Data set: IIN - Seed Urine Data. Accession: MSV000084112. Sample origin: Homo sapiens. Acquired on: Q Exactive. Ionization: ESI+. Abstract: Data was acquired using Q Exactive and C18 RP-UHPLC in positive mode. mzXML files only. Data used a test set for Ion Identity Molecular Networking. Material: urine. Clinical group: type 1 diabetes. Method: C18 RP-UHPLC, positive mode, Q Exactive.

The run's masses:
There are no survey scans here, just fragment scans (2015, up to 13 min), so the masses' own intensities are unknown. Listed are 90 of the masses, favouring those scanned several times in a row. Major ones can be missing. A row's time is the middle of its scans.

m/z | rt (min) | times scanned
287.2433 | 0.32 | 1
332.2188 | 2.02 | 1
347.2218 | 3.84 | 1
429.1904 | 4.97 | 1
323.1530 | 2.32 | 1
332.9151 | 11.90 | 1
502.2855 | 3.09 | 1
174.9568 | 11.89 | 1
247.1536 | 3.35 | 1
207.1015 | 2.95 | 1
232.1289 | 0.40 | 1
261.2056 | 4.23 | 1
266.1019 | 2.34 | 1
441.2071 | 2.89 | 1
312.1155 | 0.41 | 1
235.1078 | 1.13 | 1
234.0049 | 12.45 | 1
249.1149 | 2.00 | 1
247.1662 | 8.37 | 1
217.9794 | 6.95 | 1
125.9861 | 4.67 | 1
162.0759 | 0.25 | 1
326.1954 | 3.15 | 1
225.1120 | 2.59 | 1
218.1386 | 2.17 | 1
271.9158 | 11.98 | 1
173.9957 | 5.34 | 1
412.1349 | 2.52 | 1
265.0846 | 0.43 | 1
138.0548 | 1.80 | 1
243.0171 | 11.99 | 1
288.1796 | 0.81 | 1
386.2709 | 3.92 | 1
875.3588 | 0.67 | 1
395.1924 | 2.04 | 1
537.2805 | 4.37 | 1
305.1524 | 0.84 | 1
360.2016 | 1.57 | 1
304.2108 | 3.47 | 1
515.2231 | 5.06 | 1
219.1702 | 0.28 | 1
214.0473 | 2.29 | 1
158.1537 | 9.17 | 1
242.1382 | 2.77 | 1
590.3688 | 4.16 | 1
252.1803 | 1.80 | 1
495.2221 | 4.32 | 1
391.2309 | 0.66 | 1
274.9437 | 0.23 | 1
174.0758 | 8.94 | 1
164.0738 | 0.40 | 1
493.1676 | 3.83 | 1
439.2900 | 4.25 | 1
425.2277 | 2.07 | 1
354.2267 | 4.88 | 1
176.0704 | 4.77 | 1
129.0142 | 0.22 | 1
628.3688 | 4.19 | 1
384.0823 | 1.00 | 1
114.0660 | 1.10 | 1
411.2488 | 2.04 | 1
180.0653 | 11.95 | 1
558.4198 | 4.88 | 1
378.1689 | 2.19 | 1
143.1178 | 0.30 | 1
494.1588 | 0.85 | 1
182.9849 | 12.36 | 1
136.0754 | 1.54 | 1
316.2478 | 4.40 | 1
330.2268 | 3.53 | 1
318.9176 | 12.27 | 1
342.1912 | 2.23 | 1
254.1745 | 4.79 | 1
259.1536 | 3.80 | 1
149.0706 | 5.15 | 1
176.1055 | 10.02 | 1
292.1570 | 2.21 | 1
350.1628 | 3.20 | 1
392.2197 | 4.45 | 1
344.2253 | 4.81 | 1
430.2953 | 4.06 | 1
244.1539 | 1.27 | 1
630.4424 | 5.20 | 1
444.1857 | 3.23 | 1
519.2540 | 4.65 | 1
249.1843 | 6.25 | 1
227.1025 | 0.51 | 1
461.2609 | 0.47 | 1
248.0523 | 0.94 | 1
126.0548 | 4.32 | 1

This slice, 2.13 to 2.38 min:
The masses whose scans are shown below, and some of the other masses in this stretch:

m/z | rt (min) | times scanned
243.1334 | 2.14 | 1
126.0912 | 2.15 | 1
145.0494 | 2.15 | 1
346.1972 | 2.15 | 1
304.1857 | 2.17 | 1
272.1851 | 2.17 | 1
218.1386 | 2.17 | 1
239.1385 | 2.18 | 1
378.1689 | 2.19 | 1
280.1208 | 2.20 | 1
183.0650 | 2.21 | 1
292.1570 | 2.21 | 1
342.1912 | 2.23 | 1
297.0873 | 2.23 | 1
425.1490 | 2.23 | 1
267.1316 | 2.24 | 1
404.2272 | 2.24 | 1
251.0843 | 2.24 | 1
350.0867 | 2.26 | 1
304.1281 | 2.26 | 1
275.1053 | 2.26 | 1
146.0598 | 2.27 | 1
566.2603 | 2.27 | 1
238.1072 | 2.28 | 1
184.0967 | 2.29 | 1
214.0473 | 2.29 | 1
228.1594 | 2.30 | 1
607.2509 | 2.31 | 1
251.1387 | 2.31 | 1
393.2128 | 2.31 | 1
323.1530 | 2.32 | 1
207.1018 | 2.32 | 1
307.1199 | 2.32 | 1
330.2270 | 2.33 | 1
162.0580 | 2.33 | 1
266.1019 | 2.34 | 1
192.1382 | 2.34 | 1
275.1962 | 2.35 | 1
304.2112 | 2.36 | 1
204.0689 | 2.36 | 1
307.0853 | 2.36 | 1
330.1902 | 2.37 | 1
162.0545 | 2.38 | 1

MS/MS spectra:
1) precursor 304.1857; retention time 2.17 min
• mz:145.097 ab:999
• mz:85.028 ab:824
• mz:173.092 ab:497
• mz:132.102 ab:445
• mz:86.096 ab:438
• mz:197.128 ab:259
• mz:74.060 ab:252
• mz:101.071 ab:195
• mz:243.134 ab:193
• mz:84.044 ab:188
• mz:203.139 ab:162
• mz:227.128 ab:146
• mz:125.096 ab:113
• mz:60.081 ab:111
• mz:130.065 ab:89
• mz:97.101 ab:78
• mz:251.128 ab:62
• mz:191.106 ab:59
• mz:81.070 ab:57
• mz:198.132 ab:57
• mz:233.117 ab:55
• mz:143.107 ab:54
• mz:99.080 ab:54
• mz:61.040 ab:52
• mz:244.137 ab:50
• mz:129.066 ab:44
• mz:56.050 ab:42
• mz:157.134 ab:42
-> Low-mass fragments fit 173.092 C7H13N2O3+, 145.097 C6H13N2O2+, 143.107 C8H15O2+, 132.102 C6H14NO2+, 130.065 C9H8N+, 125.096 C8H13O+, 101.071 C4H9N2O+, 99.080 C6H11O+, 97.101 C7H13+, 86.096 C5H12N+, 85.028 C4H5O2+, 84.044 C4H6NO+, 81.070 C6H9+, 74.060 C3H8NO+, 60.081 C3H10N+. Often a marker: 86.096 (leucine or isoleucine immonium), 85.028 (the acylcarnitine marker), 84.044 (glutamate or glutamine fragment); isomers are possible. Tentative formulas, best first: C13H26N3O5+ 0.30.

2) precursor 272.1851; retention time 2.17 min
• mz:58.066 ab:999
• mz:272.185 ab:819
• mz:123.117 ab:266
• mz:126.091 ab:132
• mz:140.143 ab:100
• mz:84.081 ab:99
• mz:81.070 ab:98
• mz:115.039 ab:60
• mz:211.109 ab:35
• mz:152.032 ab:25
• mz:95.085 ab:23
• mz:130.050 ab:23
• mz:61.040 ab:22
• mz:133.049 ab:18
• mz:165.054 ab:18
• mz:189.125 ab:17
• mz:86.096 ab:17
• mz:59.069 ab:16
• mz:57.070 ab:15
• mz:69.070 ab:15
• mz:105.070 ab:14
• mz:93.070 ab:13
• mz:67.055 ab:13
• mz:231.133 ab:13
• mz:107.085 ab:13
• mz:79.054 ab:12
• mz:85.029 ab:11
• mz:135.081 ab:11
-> Likely formula C14H25NO4 ([M+H]+, ion C14H26NO4+). (p = 0.96). Likely class: Fatty Acyls.
Ranked candidates for C14H25NO4 [M+H]+: COC(=O)CCC(=O)OC1CC(C)(C)NC(C)(C)C1, p=25%; CC1(C)CC(OC(=O)CCCC(=O)O)CC(C)(C)N1, p=23%; CC(CC(=O)OC1CC(C)(C)NC(C)(C)C1)C(=O)O, p=4%; not listed, p=48%
Assigned peaks: 58.066 C3H8N+; 81.070 C6H9+; 84.081 C5H10N+; 115.039 C5H7O3+; 123.117 C9H15+; 126.091 C7H12NO+; 140.143 C9H18N+; 272.185 C14H26NO4+ (precursor)

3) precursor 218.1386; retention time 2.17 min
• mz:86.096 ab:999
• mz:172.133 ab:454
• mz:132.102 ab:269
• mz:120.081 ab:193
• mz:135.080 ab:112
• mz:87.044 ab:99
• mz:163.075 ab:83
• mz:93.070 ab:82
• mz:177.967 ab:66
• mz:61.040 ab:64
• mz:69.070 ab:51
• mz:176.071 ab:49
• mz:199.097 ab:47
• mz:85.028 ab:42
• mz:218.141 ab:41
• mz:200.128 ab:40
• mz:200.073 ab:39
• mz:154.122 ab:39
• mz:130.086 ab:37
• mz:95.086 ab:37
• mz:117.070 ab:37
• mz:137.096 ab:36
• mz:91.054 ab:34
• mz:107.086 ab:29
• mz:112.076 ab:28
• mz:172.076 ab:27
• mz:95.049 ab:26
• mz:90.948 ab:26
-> Composition C10H20NO4+; not identified further. (p = 1.00). Likely class: Carboxylic acids and derivatives.
Assigned peaks: 69.070 C5H9+; 85.028 C4H5O2+; 86.096 C5H12N+; 87.044 C4H7O2+; 93.070 C7H9+; 120.081 C8H10N+; 132.102 C6H14NO2+ (loss of C4H6O2); 135.080 C9H11O+; 172.133 C9H18NO2+ (loss of CH2O2); 218.141 C10H20NO4+ (precursor)

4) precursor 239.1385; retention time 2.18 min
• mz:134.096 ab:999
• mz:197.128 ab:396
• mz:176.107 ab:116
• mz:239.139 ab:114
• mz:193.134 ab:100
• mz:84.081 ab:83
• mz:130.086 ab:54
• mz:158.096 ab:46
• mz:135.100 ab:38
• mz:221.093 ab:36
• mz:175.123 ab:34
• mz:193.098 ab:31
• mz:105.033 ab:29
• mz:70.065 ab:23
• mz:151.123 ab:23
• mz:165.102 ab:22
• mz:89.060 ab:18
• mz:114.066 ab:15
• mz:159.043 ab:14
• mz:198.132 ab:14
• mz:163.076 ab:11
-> Likely formula C12H18N2O3 ([M+H]+, ion C12H19N2O3+). (p = 0.99). Likely class: Carboxylic acids and derivatives.
Ranked candidates for C12H18N2O3 [M+H]+: CC(=O)NC(CCCCn1cccc1)C(=O)O (in silico), p=13%; CC(=O)c1cccn1CCCCC(N)C(=O)O (in silico), p=6%; not listed, p=81%
Assigned peaks: 84.081 C5H10N+; 130.086 C6H12NO2+; 134.096 C9H12N+; 158.096 C11H12N+; 176.107 C11H14NO+ (loss of CH5NO2); 193.134 C11H17N2O+ (loss of CH2O2); 197.128 C10H17N2O2+ (loss of C2H2O); 239.139 C12H19N2O3+ (precursor)

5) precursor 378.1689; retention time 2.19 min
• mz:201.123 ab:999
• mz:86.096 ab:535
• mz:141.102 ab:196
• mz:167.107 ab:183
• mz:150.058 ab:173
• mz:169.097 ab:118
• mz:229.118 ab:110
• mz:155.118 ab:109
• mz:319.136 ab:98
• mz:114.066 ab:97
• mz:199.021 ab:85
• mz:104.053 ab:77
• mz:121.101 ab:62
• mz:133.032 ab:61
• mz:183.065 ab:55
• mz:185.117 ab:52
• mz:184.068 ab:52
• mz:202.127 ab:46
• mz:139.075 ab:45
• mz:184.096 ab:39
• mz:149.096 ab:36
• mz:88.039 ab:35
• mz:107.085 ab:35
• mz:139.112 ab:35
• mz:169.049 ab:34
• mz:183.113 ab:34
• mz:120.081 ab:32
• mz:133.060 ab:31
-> Tentatively Asp-Leu-Met, CSCCC(NC(=O)C(CC(C)C)NC(=O)C(N)CC(=O)O)C(=O)O or a related isomer (C15H27N3O6S, [M+H]+). (p = 0.52). Likely class: Polypeptides.
Ranked candidates for C15H27N3O6S [M+H]+: Asp-Leu-Met, CSCCC(NC(=O)C(CC(C)C)NC(=O)C(N)CC(=O)O)C(=O)O, p=18%; Asp-Ile-Met, CCC(C)C(NC(=O)C(N)CC(=O)O)C(=O)NC(CCSC)C(=O)O, p=5%; not listed, p=77%
Assigned peaks: 86.096 C5H12N+; 104.053 C4H10NS+; 114.066 C4H8N3O+; 121.101 C9H13+; 133.032 C5H9O2S+; 139.075 C8H11O2+; 141.102 C7H13N2O+; 150.058 C5H12NO2S+; 155.118 C8H15N2O+; 167.107 C10H15O2+; 169.097 C8H13N2O2+; 183.065 C9H11O4+; 185.117 C10H17O3+; 199.021 C12H7OS+; 201.123 C9H17N2O3+; 229.118 C10H17N2O4+

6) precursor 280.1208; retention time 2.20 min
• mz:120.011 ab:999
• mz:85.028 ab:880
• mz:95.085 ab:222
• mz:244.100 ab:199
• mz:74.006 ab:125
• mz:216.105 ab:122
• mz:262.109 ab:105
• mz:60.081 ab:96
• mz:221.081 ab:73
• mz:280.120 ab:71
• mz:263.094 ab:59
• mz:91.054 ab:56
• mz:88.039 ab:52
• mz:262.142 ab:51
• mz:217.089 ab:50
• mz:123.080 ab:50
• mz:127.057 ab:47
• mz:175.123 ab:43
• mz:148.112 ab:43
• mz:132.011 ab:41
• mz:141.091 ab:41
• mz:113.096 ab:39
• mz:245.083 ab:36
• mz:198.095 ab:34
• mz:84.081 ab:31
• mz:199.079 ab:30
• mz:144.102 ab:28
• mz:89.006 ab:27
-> Likely formula C11H21NO5S ([M+H]+, ion C11H22NO5S+). (p = 0.89). Likely class: Carboxylic acids and derivatives.
Ranked candidates for C11H21NO5S [M+H]+: CCCCCC(O)C(SCC(N)C(=O)O)C(=O)O (in silico), p=15%; not listed, p=85%
Assigned peaks: 60.081 C3H10N+; 74.006 C2H4NS+; 85.028 C4H5O2+; 88.039 C3H6NO2+; 91.054 C7H7+; 95.085 C7H11+; 120.011 C3H6NO2S+; 123.080 C8H11O+; 127.057 C7H11S+; 132.011 C4H6NO2S+; 141.091 C8H13O2+; 148.112 C10H14N+; 216.105 C10H18NO2S+ (loss of CH2O2 + H2O); 217.089 C10H17O3S+ (loss of CH5NO2); 244.100 C11H18NO3S+ (loss of 2 H2O); 262.109 C11H20NO4S+ (loss of H2O); 263.094 C11H19O5S+ (loss of NH3); 280.120 C11H22NO5S+ (precursor)

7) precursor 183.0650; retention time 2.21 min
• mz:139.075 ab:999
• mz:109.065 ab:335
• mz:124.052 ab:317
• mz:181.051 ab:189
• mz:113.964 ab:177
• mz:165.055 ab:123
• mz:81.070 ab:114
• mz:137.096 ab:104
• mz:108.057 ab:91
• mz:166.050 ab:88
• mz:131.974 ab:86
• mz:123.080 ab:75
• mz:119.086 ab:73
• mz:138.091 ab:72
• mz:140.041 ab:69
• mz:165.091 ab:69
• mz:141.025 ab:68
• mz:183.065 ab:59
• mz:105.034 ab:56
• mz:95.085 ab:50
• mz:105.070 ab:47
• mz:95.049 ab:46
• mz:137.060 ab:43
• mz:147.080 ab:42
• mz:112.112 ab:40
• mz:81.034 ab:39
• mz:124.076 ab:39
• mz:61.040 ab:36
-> Composition C9H11O4+; not identified further. (p = 1.00).
Assigned peaks: 81.070 C6H9+; 95.049 C6H7O+ (loss of C3H4O3); 95.085 C7H11+ (loss of C2O4); 105.034 C7H5O+ (loss of C2H6O3); 105.070 C8H9+ (loss of CH2O4); 109.065 C7H9O+ (loss of C2H2O3); 124.052 C7H8O2+•; 137.060 C8H9O2+ (loss of CH2O2); 139.075 C8H11O2+ (loss of CO2); 165.055 C9H9O3+ (loss of H2O); 183.065 C9H11O4+ (precursor)

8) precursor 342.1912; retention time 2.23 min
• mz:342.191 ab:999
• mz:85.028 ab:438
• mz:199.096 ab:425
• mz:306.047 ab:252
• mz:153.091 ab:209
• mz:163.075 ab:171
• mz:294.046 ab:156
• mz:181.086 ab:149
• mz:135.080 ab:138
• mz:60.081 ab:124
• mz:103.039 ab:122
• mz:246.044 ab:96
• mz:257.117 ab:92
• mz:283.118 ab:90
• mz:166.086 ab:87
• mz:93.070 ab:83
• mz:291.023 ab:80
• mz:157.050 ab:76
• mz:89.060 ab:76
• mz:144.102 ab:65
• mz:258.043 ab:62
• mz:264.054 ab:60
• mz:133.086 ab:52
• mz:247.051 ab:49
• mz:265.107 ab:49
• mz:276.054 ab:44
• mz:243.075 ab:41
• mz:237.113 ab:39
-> Fragments are those of a acylcarnitine. Mass fits CAR 10:3;O2, C17H27NO6, as [M+H]+.
Assigned peaks: 60.081 C3H10N+; 85.028 C4H5O2+; 89.060 C4H9O2+; 93.070 C7H9+; 103.039 C4H7O3+; 133.086 C6H13O3+; 135.080 C9H11O+; 144.102 C7H14NO2+; 153.091 C9H13O2+; 157.050 C7H9O4+; 163.075 C10H11O2+; 166.086 C9H12NO2+; 181.086 C10H13O3+; 199.096 C10H15O4+; 237.113 C13H17O4+; 257.117 C16H17O3+; 265.107 C14H17O5+; 283.118 C14H19O6+ (loss of C3H9N); 342.191 C17H28NO6+ (precursor)

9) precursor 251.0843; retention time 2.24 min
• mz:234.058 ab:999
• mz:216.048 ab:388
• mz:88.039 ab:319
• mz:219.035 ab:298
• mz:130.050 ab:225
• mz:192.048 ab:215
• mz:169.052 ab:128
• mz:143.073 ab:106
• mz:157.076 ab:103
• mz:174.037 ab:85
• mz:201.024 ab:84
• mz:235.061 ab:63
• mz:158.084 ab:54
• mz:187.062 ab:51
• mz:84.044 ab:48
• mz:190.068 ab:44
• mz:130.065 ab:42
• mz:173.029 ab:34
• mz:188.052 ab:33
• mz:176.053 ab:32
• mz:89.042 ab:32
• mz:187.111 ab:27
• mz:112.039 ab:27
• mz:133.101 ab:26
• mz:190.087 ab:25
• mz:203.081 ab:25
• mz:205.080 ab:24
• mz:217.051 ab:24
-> Likely formula C12H14N2O2S ([M+H]+, ion C12H15N2O2S+). (p = 0.99).
Ranked candidates for C12H14N2O2S [M+H]+: CSc1[nH]c2ccccc2c1CC(N)C(=O)O (in silico), p=18%; not listed, p=82%
Assigned peaks: 84.044 C4H6NO+; 88.039 C3H6NO2+; 130.065 C9H8N+; 143.073 C10H9N+•; 157.076 C10H9N2+ (loss of C2H6O2S); 169.052 C11H7NO+•; 174.037 C10H8NS+ (loss of C2H7NO2); 190.068 C11H12NS+ (loss of CH3NO2); 192.048 C10H10NOS+ (loss of C2H5NO); 216.048 C12H10NOS+ (loss of H2O + NH3); 219.035 C11H9NO2S+•; 234.058 C12H12NO2S+ (loss of NH3)

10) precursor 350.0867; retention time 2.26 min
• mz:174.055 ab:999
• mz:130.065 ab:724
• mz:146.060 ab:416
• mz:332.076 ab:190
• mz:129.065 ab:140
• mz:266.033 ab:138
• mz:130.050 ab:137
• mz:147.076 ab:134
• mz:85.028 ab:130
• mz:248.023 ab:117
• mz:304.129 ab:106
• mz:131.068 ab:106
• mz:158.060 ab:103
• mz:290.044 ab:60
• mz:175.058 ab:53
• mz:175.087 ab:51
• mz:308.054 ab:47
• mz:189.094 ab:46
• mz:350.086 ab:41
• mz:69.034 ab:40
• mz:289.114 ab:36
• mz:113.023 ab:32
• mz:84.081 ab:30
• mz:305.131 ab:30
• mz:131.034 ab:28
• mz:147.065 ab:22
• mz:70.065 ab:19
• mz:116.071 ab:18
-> Likely formula C16H15NO8 ([M+H]+, ion C16H16NO8+). (p = 0.91).
Assigned peaks: 85.028 C4H5O2+; 130.050 C5H8NO3+; 130.065 C9H8N+; 146.060 C9H8NO+; 158.060 C10H8NO+; 174.055 C10H8NO2+; 332.076 C16H14NO7+ (loss of H2O); 350.086 C16H16NO8+ (precursor)

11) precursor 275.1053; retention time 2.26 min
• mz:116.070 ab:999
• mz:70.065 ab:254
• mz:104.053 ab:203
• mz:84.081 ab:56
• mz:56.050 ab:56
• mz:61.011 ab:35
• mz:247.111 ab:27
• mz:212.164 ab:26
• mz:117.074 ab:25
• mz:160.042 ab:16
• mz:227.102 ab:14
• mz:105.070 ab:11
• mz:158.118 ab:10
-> Likely formula C11H18N2O4S ([M+H]+, ion C11H19N2O4S+). (p = 1.00). Likely class: Carboxylic acids and derivatives.
Ranked candidates for C11H18N2O4S [M+H]+: CSCCC(NC=O)C(=O)N1CCCC1C(=O)O (in silico), p=23%; not listed, p=77%
Assigned peaks: 56.050 C3H6N+; 70.065 C4H8N+; 84.081 C5H10N+; 104.053 C4H10NS+; 116.070 C5H10NO2+

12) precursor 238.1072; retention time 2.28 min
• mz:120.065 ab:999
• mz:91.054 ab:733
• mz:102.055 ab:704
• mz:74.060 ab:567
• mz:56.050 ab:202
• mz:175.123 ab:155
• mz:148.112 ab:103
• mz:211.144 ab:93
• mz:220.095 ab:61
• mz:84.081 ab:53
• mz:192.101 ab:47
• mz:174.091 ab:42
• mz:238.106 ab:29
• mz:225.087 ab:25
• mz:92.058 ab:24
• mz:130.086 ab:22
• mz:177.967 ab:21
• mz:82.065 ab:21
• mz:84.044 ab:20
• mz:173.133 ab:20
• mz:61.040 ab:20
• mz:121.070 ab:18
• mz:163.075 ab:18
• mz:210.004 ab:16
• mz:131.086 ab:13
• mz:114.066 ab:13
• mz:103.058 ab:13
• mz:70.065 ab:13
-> Level 2: C12H15NO4 | [M+H]+ | C(=O)(Cc1ccccc1)NC(C(=O)O)C(C)O.
Assigned peaks: 56.050 C3H6N+; 74.060 C3H8NO+; 84.044 C4H6NO+; 91.054 C7H7+ benzyl/tropylium; 102.055 C4H8NO2+; 120.065 C4H10NO3+ from *NC(C(=O)O)C(C)O; 174.091 C11H12NO+ (loss of CH2O2 + H2O); 192.101 C11H14NO2+ (loss of CH2O2); 238.106 C12H16NO4+ (precursor)

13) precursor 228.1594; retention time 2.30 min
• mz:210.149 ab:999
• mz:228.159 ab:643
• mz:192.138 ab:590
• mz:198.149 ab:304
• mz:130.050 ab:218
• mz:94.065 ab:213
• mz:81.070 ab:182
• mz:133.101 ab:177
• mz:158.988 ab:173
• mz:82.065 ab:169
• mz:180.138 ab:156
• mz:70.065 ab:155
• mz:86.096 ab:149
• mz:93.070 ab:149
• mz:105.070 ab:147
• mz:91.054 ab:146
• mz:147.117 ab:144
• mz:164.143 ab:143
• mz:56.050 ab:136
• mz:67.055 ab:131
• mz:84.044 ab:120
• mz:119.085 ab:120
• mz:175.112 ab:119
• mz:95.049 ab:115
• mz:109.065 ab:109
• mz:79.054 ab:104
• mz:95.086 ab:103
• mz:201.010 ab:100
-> Composition C12H22NO3+; not identified further. (p = 1.00).
Assigned peaks: 56.050 C3H6N+; 67.055 C5H7+; 70.065 C4H8N+; 79.054 C6H7+; 81.070 C6H9+; 82.065 C5H8N+; 84.044 C4H6NO+; 86.096 C5H12N+; 91.054 C7H7+; 93.070 C7H9+; 94.065 C6H8N+; 95.049 C6H7O+; 95.086 C7H11+; 105.070 C8H9+; 109.065 C7H9O+; 119.085 C9H11+; 130.050 C5H8NO3+ (loss of C7H14); 133.101 C10H13+; 147.117 C11H15+; 164.143 C11H18N+ (loss of CH2O2 + H2O); 175.112 C12H15O+ (loss of 2 H2O + NH3); 180.138 C11H18NO+ (loss of CH4O2); 192.138 C12H18NO+ (loss of 2 H2O); 198.149 C11H20NO2+ (loss of CH2O); 210.149 C12H20NO2+ (loss of H2O); 228.159 C12H22NO3+ (precursor)

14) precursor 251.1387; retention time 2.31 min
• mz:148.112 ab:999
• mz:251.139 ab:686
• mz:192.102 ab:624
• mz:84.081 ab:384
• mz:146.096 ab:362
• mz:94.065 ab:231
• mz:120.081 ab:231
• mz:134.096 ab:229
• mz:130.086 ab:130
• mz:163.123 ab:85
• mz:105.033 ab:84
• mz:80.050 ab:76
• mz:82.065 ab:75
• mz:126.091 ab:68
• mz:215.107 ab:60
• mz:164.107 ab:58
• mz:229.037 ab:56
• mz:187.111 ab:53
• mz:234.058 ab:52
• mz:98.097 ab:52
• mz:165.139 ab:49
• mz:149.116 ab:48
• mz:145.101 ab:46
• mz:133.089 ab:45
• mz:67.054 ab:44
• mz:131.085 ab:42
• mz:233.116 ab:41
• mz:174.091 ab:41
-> Composition C13H19N2O3+; not identified further. (p = 0.96).
Assigned peaks: 67.054 C5H7+; 80.050 C5H6N+; 82.065 C5H8N+; 84.081 C5H10N+; 94.065 C6H8N+; 98.097 C6H12N+; 105.033 C7H5O+; 120.081 C8H10N+; 126.091 C7H12NO+; 130.086 C6H12NO2+; 131.085 C10H11+; 134.096 C9H12N+; 145.101 C11H13+; 146.096 C10H12N+; 148.112 C10H14N+; 163.123 C10H15N2+ (loss of C3H4O3); 164.107 C10H14NO+ (loss of C3H5NO2); 165.139 C10H17N2+ (loss of C3H2O3); 174.091 C11H12NO+ (loss of C2H7NO2); 192.102 C11H14NO2+ (loss of C2H5NO); 251.139 C13H19N2O3+ (precursor)

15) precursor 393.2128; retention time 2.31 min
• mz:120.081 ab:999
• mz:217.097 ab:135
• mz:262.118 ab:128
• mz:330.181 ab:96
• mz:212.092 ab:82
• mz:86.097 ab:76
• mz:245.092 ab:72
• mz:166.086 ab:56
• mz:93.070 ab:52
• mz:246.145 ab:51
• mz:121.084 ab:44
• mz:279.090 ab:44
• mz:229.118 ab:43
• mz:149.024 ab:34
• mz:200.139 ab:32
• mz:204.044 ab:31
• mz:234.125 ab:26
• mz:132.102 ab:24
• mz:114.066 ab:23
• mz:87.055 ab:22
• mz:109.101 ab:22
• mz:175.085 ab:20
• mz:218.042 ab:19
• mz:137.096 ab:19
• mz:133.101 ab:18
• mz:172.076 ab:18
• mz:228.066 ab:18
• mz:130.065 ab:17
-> Likely formula C19H28N4O5 ([M+H]+, ion C19H29N4O5+). (p = 0.97). Likely class: Polypeptides.
Ranked candidates for C19H28N4O5 [M+H]+: Phe-Asn-Ile, CCC(C)C(NC(=O)C(CC(N)=O)NC(=O)C(N)Cc1ccccc1)C(=O)O, p=12%; Phe-Asn-Leu, CC(C)CC(NC(=O)C(CC(N)=O)NC(=O)C(N)Cc1ccccc1)C(=O)O, p=4%; not listed, p=84%
Assigned peaks: 86.097 C5H12N+; 93.070 C7H9+; 120.081 C8H10N+; 166.086 C9H12NO2+; 212.092 C10H14NO4+; 217.097 C12H13N2O2+; 229.118 C10H17N2O4+; 245.092 C13H13N2O3+; 246.145 C10H20N3O4+; 262.118 C13H16N3O3+; 330.181 C18H24N3O3+ (loss of CH5NO2)

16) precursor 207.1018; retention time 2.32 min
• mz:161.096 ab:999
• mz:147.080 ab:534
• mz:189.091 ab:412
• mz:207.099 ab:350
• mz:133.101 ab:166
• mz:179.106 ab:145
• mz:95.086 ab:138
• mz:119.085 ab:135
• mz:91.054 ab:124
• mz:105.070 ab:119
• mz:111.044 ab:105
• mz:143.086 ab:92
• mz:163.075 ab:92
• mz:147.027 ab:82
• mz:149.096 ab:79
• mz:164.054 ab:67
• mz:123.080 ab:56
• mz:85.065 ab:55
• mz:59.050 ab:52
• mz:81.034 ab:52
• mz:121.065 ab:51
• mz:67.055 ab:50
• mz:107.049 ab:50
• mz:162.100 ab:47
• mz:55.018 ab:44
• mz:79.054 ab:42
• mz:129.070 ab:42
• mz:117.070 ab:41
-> Composition C12H15O3+; not identified further. (p = 1.00).
Assigned peaks: 55.018 C3H3O+; 59.050 C3H7O+; 67.055 C5H7+; 79.054 C6H7+; 81.034 C5H5O+; 85.065 C5H9O+; 91.054 C7H7+; 95.086 C7H11+; 105.070 C8H9+; 107.049 C7H7O+; 111.044 C6H7O2+ (loss of C6H8O); 117.070 C9H9+ (loss of C3H6O3); 119.085 C9H11+ (loss of C3H4O3); 121.065 C8H9O+ (loss of C4H6O2); 123.080 C8H11O+ (loss of C4H4O2); 129.070 C10H9+ (loss of C2H6O3); 133.101 C10H13+ (loss of C2H2O3); 143.086 C11H11+ (loss of CH2O2 + H2O); 147.080 C10H11O+ (loss of C2H4O2); 149.096 C10H13O+ (loss of C2H2O2); 161.096 C11H13O+ (loss of CH2O2); 163.075 C10H11O2+ (loss of C2H4O); 179.106 C11H15O2+ (loss of CO); 189.091 C12H13O2+ (loss of H2O); 207.099 C12H15O3+ (precursor)

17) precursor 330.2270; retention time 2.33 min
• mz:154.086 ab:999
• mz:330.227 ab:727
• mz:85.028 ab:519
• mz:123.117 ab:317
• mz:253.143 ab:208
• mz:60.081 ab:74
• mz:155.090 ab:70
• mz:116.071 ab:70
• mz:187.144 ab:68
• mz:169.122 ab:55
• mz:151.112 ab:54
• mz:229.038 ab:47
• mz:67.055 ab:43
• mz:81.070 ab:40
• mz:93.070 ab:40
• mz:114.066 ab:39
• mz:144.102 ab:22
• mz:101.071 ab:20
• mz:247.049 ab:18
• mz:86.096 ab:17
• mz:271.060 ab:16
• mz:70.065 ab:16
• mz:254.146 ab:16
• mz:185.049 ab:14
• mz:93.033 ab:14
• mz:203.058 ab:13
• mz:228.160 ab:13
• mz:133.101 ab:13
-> Level 3: CAR 10:1;O | C17H31NO5 | [M+H]+. Only the carbons, unsaturation and extra oxygens of the chain are known.
Assigned peaks: 60.081 C3H10N+; 67.055 C5H7+; 81.070 C6H9+; 85.028 C4H5O2+; 116.071 C5H10NO2+; 123.117 C9H15+; 151.112 C10H15O+; 154.086 C8H12NO2+; 169.122 C10H17O2+; 253.143 C14H21O4+; 330.227 C17H32NO5+ (precursor)

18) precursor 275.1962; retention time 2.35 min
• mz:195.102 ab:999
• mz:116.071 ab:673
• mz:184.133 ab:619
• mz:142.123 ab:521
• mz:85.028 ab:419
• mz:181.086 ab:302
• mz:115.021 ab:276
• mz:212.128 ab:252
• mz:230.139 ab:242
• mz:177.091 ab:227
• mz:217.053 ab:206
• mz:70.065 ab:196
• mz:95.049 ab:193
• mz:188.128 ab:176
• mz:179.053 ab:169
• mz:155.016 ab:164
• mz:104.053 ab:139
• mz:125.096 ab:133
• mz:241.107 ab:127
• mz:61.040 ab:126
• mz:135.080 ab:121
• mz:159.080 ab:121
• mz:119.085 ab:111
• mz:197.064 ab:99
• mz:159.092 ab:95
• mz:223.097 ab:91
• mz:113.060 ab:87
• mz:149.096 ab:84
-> Ion formula probably C13H27N2O4+. (p = 0.57).
Assigned peaks: 70.065 C4H8N+; 85.028 C4H5O2+; 95.049 C6H7O+; 113.060 C6H9O2+; 116.071 C5H10NO2+; 119.085 C9H11+; 125.096 C8H13O+; 135.080 C9H11O+; 142.123 C8H16NO+; 149.096 C10H13O+; 159.092 C10H11N2+; 184.133 C10H18NO2+ (loss of C3H9NO2); 188.128 C9H18NO3+ (loss of C4H9NO); 212.128 C11H18NO3+; 230.139 C11H20NO4+ (loss of C2H7N)

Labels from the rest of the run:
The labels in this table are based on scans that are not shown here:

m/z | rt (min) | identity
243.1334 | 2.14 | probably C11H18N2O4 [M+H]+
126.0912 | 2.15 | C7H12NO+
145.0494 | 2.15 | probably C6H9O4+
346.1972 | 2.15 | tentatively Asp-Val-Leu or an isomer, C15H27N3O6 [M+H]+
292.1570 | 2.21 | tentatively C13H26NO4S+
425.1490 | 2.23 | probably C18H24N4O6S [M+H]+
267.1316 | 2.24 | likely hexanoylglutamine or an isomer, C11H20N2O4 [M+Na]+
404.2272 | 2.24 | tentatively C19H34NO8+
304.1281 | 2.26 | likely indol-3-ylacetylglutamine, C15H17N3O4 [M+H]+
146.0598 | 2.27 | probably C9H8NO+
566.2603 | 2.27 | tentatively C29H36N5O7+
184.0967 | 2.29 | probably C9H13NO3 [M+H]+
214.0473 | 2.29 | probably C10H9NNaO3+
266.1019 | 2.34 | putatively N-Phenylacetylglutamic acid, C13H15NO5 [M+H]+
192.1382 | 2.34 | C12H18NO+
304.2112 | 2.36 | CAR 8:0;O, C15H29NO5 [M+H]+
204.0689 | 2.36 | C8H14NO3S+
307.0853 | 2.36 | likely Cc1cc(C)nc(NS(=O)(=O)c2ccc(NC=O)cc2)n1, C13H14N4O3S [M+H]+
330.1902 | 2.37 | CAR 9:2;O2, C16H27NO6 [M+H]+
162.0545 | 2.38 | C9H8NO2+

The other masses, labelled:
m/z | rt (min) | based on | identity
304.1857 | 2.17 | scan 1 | not assigned
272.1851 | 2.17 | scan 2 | probably C14H25NO4 [M+H]+
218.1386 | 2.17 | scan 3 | C10H20NO4+
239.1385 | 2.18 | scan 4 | probably C12H18N2O3 [M+H]+
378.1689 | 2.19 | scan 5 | tentatively Asp-Leu-Met or an isomer, C15H27N3O6S [M+H]+
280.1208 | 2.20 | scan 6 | probably C11H21NO5S [M+H]+
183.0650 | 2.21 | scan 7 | C9H11O4+
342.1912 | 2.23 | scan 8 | CAR 10:3;O2, C17H27NO6 [M+H]+
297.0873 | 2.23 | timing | probably [M+Na]+ of the molecule that gives 275.1053 (C11H18N2O4S)
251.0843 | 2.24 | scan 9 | probably C12H14N2O2S [M+H]+
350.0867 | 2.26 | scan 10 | probably C16H15NO8 [M+H]+
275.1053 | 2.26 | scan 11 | probably C11H18N2O4S [M+H]+
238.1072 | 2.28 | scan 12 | putatively CC(O)C(NC(=O)Cc1ccccc1)C(=O)O, C12H15NO4 [M+H]+
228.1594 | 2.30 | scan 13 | C12H22NO3+
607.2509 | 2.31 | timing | probably [2M+H]+ of the molecule that gives 304.1281 (likely indol-3-ylacetylglutamine)
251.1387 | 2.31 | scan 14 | C13H19N2O3+
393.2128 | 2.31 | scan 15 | probably C19H28N4O5 [M+H]+
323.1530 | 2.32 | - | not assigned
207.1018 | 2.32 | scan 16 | C12H15O3+
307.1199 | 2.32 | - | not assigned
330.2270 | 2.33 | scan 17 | CAR 10:1;O, C17H31NO5 [M+H]+
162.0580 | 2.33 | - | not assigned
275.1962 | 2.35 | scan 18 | tentatively C13H27N2O4+

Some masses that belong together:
- At 2.26 min, 2 masses probably come from one molecule, likely indol-3-ylacetylglutamine (C15H17N3O4): 304.1281 [M+H]+ and 607.2509 [2M+H]+.
- At 2.26 min, 2 masses probably come from one molecule, C11H18N2O4S: 275.1053 [M+H]+ and 297.0873 [M+Na]+.